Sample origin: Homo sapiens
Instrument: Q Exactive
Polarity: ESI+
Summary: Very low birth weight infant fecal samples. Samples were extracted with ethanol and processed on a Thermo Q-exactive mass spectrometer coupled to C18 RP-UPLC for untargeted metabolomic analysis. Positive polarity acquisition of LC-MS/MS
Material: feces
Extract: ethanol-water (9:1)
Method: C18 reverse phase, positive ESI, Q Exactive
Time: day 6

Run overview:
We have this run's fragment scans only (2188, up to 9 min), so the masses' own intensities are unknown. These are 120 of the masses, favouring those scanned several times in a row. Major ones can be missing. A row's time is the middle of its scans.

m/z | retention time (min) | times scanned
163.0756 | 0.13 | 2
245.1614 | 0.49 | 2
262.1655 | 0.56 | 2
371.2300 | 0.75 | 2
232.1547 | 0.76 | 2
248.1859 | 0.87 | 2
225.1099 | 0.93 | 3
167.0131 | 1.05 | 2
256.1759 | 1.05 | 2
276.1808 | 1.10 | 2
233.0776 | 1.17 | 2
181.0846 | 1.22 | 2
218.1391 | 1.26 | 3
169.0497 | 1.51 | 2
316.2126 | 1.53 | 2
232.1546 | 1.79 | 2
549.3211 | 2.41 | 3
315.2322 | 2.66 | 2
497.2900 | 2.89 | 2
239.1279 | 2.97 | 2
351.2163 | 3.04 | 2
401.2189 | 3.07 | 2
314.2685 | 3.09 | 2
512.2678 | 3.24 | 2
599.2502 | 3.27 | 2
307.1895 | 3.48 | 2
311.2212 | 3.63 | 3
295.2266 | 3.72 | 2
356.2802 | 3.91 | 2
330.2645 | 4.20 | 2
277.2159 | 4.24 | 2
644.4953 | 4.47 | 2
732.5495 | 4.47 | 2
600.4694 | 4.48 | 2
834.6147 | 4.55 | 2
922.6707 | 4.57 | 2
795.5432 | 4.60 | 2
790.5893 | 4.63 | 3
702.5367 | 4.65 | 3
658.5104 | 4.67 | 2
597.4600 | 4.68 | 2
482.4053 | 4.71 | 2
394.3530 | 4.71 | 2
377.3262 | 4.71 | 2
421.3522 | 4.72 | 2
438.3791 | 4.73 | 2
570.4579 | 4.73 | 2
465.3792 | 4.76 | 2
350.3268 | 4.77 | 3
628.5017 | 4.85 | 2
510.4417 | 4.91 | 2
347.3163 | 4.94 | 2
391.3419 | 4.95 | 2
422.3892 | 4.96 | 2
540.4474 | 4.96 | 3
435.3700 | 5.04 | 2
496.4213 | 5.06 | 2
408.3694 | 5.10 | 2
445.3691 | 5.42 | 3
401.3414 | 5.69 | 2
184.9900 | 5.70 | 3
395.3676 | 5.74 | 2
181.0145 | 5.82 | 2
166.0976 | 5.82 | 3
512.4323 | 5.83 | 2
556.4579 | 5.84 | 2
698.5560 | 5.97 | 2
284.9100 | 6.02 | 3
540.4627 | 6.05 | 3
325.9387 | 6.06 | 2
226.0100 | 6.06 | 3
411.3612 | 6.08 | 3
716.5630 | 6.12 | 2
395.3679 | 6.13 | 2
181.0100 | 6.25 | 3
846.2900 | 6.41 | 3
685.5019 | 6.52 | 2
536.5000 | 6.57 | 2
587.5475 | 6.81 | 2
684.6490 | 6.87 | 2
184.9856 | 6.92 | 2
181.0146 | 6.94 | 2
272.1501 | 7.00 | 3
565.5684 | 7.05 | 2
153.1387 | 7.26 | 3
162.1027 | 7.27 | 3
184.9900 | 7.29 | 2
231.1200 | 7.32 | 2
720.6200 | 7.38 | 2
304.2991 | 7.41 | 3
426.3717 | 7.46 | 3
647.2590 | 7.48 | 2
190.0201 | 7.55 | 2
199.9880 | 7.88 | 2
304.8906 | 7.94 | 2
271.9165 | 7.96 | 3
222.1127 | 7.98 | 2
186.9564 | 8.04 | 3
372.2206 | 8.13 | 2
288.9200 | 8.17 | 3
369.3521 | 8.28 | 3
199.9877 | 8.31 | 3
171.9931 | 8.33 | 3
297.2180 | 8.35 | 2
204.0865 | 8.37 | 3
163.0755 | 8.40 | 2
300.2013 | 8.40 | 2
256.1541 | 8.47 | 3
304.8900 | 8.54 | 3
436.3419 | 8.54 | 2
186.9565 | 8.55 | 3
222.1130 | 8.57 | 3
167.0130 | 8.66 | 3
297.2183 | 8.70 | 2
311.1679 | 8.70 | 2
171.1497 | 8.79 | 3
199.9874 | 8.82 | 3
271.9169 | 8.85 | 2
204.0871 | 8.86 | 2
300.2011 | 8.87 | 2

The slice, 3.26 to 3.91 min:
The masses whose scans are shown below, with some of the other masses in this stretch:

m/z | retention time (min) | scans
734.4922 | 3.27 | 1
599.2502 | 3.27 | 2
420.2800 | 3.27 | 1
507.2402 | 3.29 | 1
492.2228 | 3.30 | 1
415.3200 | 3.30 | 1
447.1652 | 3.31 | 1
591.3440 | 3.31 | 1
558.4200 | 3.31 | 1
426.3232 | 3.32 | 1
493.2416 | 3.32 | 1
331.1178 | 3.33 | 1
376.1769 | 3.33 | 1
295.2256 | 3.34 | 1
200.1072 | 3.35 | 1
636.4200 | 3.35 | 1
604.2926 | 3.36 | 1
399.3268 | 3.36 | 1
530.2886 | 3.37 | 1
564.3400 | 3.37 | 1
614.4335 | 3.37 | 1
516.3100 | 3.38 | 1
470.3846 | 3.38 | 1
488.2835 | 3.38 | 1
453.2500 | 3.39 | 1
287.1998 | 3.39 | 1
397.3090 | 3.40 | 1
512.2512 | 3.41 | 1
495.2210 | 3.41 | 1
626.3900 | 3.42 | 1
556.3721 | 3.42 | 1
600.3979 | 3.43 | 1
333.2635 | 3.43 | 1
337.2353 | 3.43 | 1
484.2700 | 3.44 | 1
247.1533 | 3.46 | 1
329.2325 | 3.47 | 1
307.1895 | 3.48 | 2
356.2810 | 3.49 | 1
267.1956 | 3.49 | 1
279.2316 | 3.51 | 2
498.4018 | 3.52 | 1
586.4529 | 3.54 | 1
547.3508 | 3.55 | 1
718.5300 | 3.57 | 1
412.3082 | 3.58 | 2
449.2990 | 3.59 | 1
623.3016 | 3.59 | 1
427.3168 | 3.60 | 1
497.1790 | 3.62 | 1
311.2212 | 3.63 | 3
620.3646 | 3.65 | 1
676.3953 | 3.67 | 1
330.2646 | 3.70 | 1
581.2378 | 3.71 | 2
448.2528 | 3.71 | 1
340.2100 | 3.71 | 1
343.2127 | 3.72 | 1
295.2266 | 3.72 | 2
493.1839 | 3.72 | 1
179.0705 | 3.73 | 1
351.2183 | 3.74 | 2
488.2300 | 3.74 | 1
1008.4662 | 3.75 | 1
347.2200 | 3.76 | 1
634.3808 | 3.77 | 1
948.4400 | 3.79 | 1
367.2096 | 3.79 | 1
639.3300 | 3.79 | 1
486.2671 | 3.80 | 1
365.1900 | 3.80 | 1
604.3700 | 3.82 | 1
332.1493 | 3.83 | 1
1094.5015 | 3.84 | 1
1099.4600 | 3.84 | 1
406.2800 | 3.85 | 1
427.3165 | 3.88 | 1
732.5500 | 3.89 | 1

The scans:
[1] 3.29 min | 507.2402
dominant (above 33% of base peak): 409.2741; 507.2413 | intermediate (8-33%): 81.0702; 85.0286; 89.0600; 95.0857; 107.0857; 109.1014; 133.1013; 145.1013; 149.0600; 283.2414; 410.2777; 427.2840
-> Mass differences fit SO3 to 427.2840. Low-mass fragments fit 133.1013 C10H13+, 95.0857 C7H11+, 89.0600 C4H9O2+, 85.0286 C4H5O2+, 81.0702 C6H9+. Possible markers: 89.0600 (polyethylene glycol unit). Formula candidates: C27H39O7S+, score 0.13; C25H40NaO7S+, score 0.08. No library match.

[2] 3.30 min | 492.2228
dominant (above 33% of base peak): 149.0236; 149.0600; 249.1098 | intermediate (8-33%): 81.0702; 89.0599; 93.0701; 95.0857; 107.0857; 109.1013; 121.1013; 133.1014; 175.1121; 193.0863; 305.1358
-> C25H34NO9+; most likely C25H30O9 as [M+NH4]+. No structure assigned. This scan alone may not settle the call.

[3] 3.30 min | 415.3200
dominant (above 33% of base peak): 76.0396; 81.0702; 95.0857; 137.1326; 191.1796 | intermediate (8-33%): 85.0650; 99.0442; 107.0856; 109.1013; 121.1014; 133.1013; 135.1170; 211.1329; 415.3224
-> C27H43O3+; most likely C27H42O3 as [M+H]+. No structure assigned.

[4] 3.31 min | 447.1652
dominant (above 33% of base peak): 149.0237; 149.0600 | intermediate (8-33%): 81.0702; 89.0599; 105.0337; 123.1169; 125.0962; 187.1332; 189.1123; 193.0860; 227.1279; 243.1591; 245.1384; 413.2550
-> Assigned ions: 245.1384 C12H21O5+, 227.1279 C12H19O4+, 149.0600 C9H9O2+, 149.0237 C8H5O3+, 125.0962 C8H13O+, 89.0599 C4H9O2+. Best ion formula, uncertain: C23H27O9+.

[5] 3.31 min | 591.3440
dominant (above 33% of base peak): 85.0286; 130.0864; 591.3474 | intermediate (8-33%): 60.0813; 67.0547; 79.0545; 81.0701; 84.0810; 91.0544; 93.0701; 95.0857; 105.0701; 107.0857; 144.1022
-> Low-mass fragments fit 95.0857 C7H11+, 93.0701 C7H9+, 85.0286 C4H5O2+, 67.0547 C5H7+, 60.0813 C3H10N+. Possible markers: 85.0286 (the acylcarnitine marker). Formula: undetermined. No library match.

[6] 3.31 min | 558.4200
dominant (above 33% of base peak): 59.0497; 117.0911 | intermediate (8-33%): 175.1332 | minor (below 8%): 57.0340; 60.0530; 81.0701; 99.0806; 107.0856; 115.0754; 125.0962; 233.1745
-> Likely PPG (9), CC(O)COC(C)COC(C)COC(C)COC(C)COC(C)COC(C)COC(C)COC(C)CO (C27H56O10, [M+NH4]+). Class: Organooxygen compounds.
Ranked candidates for C27H56O10 [M+NH4]+:
- PPG (9), CC(O)COC(C)COC(C)COC(C)COC(C)COC(C)COC(C)COC(C)COC(C)CO (90%)
- not listed (10%)

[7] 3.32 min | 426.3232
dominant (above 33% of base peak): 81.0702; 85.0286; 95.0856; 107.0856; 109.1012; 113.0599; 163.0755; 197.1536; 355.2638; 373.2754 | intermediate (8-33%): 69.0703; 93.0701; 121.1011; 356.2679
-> Composition C24H44NO5+; not identified further. Class: Steroids and steroid derivatives. This scan alone may not settle the call.

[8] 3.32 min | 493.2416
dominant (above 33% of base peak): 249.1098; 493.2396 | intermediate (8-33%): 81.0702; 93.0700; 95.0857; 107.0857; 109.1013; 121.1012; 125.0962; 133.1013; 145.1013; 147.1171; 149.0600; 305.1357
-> Assigned ions: 305.1357 C15H22NaO5+, 249.1098 C12H18NaO4+, 149.0600 C9H9O2+, 109.1013 C8H13+, 95.0857 C7H11+, 81.0702 C6H9+. C24H38NaO9+; most likely C24H38O9 as [M+Na]+. No structure assigned.

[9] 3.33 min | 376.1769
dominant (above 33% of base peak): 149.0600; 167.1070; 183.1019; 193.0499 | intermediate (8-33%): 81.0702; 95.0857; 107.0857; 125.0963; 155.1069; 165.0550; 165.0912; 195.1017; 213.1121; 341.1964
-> Best ion formula, uncertain: C20H26NO6+. This scan alone may not settle the call.

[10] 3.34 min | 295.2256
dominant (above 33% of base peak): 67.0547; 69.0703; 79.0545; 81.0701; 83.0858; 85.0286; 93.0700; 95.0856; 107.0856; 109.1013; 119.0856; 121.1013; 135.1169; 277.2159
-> Mass differences fit H2O to 277.2159. Best ion formula, uncertain: C18H31O3+.

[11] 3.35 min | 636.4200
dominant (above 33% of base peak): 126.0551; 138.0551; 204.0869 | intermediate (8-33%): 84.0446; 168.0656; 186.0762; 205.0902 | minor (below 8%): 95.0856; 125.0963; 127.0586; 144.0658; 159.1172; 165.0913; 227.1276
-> Low-mass fragments fit 144.0658 C6H10NO3+, 84.0446 C4H6NO+. Possible markers: 84.0446 (glutamate or glutamine fragment). Formula: undetermined. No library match.

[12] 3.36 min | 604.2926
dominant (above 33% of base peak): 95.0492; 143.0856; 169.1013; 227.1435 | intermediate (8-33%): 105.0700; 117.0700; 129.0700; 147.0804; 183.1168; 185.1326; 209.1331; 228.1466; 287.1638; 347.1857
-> Best ion formula, uncertain: C28H46NO13+. This scan alone may not settle the call.

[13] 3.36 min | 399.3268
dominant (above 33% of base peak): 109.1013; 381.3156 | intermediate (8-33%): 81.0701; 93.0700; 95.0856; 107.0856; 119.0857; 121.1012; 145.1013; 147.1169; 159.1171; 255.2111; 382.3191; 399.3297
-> Composition C27H43O2+; not identified further. Class: Steroids and steroid derivatives.

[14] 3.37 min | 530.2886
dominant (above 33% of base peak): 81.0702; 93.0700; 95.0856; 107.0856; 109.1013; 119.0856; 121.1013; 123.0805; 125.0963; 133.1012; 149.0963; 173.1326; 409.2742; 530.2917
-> Low-mass fragments fit 109.1013 C8H13+, 107.0856 C8H11+, 95.0856 C7H11+, 93.0700 C7H9+, 81.0702 C6H9+. Formula: undetermined. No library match.

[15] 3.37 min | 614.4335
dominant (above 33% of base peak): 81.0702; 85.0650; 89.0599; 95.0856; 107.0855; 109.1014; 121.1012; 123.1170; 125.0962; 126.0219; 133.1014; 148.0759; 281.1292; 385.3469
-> Low-mass fragments fit 109.1014 C8H13+, 107.0855 C8H11+, 95.0856 C7H11+, 89.0599 C4H9O2+, 81.0702 C6H9+. Possible markers: 89.0599 (polyethylene glycol unit). Formula: undetermined. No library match.

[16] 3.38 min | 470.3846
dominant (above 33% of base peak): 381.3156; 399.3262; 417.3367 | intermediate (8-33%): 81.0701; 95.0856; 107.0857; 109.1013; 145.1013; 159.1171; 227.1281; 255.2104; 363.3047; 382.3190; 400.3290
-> Peaks explained: 399.3262 C27H43O2+, 381.3156 C27H41O+. C27H52NO5+; most likely C27H48O5 as [M+NH4]+. No structure assigned. Class: Steroids and steroid derivatives.
Ranked candidates for C27H48O5 [M+NH4]+:
- 5beta-Bufol, CC(CCCC(C)(O)CO)C1CCC2C3C(O)CC4CC(O)CCC4(C)C3CC(O)C12C (14%)
- 5b-Cholestane-3a,7a,12a,24,25-pentol, CC(CCC(O)C(C)(C)O)C1CCC2C3C(O)CC4CC(O)CCC4(C)C3CC(O)C12C (8%)
- 5b-Cholestane-3a,7a,12a,23R,25-pentol, CC(CC(O)CC(C)(C)O)C1CCC2C3C(O)CC4CC(O)CCC4(C)C3CC(O)C12C (5%)
- 5beta-cholestane-3alpha,7alpha,12alpha,24,26-pentol, CC(CO)C(O)CCC(C)C1CCC2C3C(O)CC4CC(O)CCC4(C)C3CC(O)C12C (4%)
- not listed (69%)

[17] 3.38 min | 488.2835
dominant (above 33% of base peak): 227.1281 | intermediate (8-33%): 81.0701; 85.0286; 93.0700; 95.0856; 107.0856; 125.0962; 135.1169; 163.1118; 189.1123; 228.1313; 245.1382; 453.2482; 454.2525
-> Appears at about the same time as scan 8, and the two masses fit one molecule, C24H38O9, as [M+Na]+ there and [M+NH4]+ here. From this scan alone: Mass differences fit H2O + NH3 to 453.2482. Low-mass fragments fit 135.1169 C10H15+, 107.0856 C8H11+, 95.0856 C7H11+, 93.0700 C7H9+, 85.0286 C4H5O2+. Formula: undetermined. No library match.

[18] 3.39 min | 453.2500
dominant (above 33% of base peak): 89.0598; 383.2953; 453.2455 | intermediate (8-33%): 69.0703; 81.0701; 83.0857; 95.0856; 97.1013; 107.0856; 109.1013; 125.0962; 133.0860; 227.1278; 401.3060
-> Best ion formula, uncertain: C24H37O8+. Another ion of the same compound would help confirm this.

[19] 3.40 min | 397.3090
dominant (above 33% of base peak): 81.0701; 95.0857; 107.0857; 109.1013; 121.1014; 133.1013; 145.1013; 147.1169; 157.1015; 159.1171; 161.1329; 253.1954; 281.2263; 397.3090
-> Composition C27H41O2+; not identified further. Class: Steroids and steroid derivatives.

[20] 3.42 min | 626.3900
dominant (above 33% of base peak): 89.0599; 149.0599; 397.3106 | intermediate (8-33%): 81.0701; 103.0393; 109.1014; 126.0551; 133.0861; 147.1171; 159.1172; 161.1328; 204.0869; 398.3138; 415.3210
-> C33H56NO10+; most likely C33H52O10 as [M+NH4]+. No structure assigned. Class: Steroids and steroid derivatives.

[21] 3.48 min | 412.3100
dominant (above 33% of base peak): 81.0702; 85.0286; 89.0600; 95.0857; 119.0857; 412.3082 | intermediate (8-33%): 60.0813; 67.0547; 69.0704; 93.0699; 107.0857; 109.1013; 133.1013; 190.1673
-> Low-mass fragments fit 119.0857 C9H11+, 95.0857 C7H11+, 89.0600 C4H9O2+, 85.0286 C4H5O2+, 81.0702 C6H9+. Possible markers: 89.0600 (polyethylene glycol unit), 85.0286 (the acylcarnitine marker). Formula: undetermined. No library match.

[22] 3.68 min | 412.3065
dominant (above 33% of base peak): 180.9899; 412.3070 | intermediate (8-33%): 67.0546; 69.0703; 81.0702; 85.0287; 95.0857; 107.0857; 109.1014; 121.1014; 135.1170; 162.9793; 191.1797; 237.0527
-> Peaks explained: 135.1170 C10H15+, 121.1014 C9H13+, 109.1014 C8H13+, 95.0857 C7H11+, 85.0287 C4H5O2+, 81.0702 C6H9+. Composition C23H42NO5+; not identified further.

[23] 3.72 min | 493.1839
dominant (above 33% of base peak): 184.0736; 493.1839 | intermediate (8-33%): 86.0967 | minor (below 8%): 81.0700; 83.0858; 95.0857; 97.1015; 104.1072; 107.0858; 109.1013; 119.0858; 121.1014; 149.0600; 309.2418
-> Low-mass fragments fit 119.0858 C9H11+, 109.1013 C8H13+, 104.1072 C5H14NO+, 95.0857 C7H11+, 86.0967 C5H12N+. Formula: undetermined. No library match.

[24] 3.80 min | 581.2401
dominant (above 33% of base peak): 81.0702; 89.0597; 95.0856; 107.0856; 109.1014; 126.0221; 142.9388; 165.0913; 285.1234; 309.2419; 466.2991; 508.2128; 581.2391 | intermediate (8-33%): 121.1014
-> Best ion formula, uncertain: C33H33N4O6+. This scan alone may not settle the call.

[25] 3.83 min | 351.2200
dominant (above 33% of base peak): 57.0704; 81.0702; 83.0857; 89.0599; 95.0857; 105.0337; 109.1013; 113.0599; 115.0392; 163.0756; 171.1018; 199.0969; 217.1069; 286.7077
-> Fragment formulas: 199.0969 C10H15O4+, 105.0337 C7H5O+. C20H31O5+; most likely C20H30O5 as [M+H]+. No structure assigned.

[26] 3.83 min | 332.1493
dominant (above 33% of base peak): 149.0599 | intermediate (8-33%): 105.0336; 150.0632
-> Tentatively Diethylene glycol dibenzoate, O=C(OCCOCCOC(=O)c1ccccc1)c1ccccc1 (C18H18O5, [M+NH4]+). Class: Benzene and substituted derivatives.
Ranked candidates for C18H18O5 [M+NH4]+:
- Diethylene glycol dibenzoate, O=C(OCCOCCOC(=O)c1ccccc1)c1ccccc1 (70%)
- not listed (30%)

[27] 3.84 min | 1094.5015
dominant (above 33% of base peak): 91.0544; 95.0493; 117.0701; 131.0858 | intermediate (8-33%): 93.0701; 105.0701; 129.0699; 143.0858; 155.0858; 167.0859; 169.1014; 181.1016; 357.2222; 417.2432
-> Low-mass fragments fit 143.0858 C11H11+, 131.0858 C10H11+, 129.0699 C10H9+, 117.0701 C9H9+, 91.0544 C7H7+. Possible markers: 91.0544 (benzyl or tropylium). Formula: undetermined. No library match.

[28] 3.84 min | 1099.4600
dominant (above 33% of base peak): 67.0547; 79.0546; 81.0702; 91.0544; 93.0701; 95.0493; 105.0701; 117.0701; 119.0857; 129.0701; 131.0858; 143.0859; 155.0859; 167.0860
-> Low-mass fragments fit 129.0701 C10H9+, 117.0701 C9H9+, 105.0701 C8H9+, 91.0544 C7H7+, 79.0546 C6H7+. Possible markers: 91.0544 (benzyl or tropylium). Formula: undetermined. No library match.

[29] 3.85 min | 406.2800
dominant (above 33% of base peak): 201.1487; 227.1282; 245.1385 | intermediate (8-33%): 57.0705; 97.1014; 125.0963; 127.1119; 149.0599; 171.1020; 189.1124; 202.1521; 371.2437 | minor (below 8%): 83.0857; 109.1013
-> Mass differences fit H2O + NH3 to 371.2437. Peaks explained: 245.1385 C12H21O5+, 201.1487 C11H21O3+, 189.1124 C9H17O4+. Best ion formula, uncertain: C20H40NO7+.

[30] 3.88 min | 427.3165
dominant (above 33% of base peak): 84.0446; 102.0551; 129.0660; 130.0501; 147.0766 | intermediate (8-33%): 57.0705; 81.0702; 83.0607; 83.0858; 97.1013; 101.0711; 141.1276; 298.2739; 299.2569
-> Mass differences fit C5H7NO3 to 298.2739. C23H43N2O5+; most likely C23H42N2O5 as [M+H]+. No structure assigned. Class: Carboxylic acids and derivatives. This scan alone may not settle the call.

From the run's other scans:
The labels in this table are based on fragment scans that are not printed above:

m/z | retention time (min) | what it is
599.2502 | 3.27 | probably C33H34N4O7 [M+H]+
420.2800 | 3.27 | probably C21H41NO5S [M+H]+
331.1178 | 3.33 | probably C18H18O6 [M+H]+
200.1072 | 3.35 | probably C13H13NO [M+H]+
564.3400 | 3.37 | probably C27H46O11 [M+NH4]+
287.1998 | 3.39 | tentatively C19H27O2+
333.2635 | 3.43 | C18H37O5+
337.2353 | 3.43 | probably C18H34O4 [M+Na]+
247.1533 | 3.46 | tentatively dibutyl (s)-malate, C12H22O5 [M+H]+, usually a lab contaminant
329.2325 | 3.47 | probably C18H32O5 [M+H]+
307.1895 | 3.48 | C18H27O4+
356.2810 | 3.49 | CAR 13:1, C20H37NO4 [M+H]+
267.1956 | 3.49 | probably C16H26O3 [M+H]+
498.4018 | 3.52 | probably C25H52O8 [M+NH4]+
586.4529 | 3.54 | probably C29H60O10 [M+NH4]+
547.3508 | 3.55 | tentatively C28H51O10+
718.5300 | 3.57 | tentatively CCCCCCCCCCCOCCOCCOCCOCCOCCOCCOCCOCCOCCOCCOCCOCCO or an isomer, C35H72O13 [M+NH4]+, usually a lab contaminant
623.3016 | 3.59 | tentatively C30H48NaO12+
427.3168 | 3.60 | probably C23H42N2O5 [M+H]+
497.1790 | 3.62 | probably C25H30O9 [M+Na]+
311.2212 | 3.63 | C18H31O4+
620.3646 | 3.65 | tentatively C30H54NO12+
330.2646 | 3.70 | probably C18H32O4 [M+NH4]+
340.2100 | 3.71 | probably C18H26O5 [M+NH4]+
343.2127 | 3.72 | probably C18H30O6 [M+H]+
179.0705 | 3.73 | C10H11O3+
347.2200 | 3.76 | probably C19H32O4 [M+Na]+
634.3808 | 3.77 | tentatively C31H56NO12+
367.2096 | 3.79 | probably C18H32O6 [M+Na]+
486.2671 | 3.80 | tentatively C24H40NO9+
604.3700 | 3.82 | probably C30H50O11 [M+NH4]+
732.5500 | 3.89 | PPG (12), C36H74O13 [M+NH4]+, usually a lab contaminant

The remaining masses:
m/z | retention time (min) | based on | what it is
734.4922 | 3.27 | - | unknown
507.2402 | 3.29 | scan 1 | unknown
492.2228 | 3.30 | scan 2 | probably C25H30O9 [M+NH4]+
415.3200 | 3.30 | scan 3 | probably C27H42O3 [M+H]+
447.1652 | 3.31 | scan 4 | tentatively C23H27O9+
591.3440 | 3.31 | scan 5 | unknown
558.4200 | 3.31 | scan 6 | likely PPG (9), C27H56O10 [M+NH4]+, usually a lab contaminant
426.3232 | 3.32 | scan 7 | probably C24H44NO5+
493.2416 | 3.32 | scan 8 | probably C24H38O9 [M+Na]+
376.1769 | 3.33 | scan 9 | tentatively C20H26NO6+
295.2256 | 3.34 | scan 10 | tentatively C18H31O3+
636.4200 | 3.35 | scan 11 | unknown
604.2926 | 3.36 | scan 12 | tentatively C28H46NO13+
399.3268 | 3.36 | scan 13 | C27H43O2+
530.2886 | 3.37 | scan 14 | unknown
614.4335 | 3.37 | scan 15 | unknown
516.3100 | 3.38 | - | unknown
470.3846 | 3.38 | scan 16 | probably C27H48O5 [M+NH4]+
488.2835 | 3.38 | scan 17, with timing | probably [M+NH4]+ of the molecule that gives 493.2416 (C24H38O9)
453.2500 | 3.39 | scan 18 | tentatively C24H37O8+
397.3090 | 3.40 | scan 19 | C27H41O2+
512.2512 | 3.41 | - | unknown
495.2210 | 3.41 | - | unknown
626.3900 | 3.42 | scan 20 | probably C33H52O10 [M+NH4]+
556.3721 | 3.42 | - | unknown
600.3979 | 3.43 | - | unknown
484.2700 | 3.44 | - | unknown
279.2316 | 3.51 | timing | probably [M+H-2H2O]+ of the molecule that gives 337.2353 (C18H34O4)
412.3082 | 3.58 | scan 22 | C23H42NO5+
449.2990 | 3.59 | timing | probably [M+Na]+ of the molecule that gives 427.3168 (C23H42N2O5)
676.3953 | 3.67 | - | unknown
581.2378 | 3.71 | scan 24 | tentatively C33H33N4O6+
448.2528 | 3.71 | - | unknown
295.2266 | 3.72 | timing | probably [M+H-H2O]+ of the molecule that gives 330.2646 (C18H32O4)
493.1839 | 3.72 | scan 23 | unknown
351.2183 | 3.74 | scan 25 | probably C20H30O5 [M+H]+
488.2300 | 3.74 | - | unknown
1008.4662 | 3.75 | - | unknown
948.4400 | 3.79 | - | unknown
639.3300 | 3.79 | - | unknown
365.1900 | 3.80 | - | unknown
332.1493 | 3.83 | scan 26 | tentatively Diethylene glycol dibenzoate, C18H18O5 [M+NH4]+, usually a lab contaminant
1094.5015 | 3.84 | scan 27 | unknown
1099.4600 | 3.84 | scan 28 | unknown
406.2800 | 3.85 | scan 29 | tentatively C20H40NO7+
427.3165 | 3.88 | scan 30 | probably C23H42N2O5 [M+H]+

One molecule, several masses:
- At 3.32 min, 2 masses probably come from one molecule, C24H38O9: 493.2416 [M+Na]+ and 488.2835 [M+NH4]+.
- At 3.43 min, 2 masses probably come from one molecule, C18H34O4: 337.2353 [M+Na]+ and 279.2316 [M+H-2H2O]+.
- At 3.60 min, 2 masses probably come from one molecule, C23H42N2O5: 427.3168 [M+H]+ and 449.2990 [M+Na]+.
- At 3.70 min, 2 masses probably come from one molecule, C18H32O4: 330.2646 [M+NH4]+ and 295.2266 [M+H-H2O]+.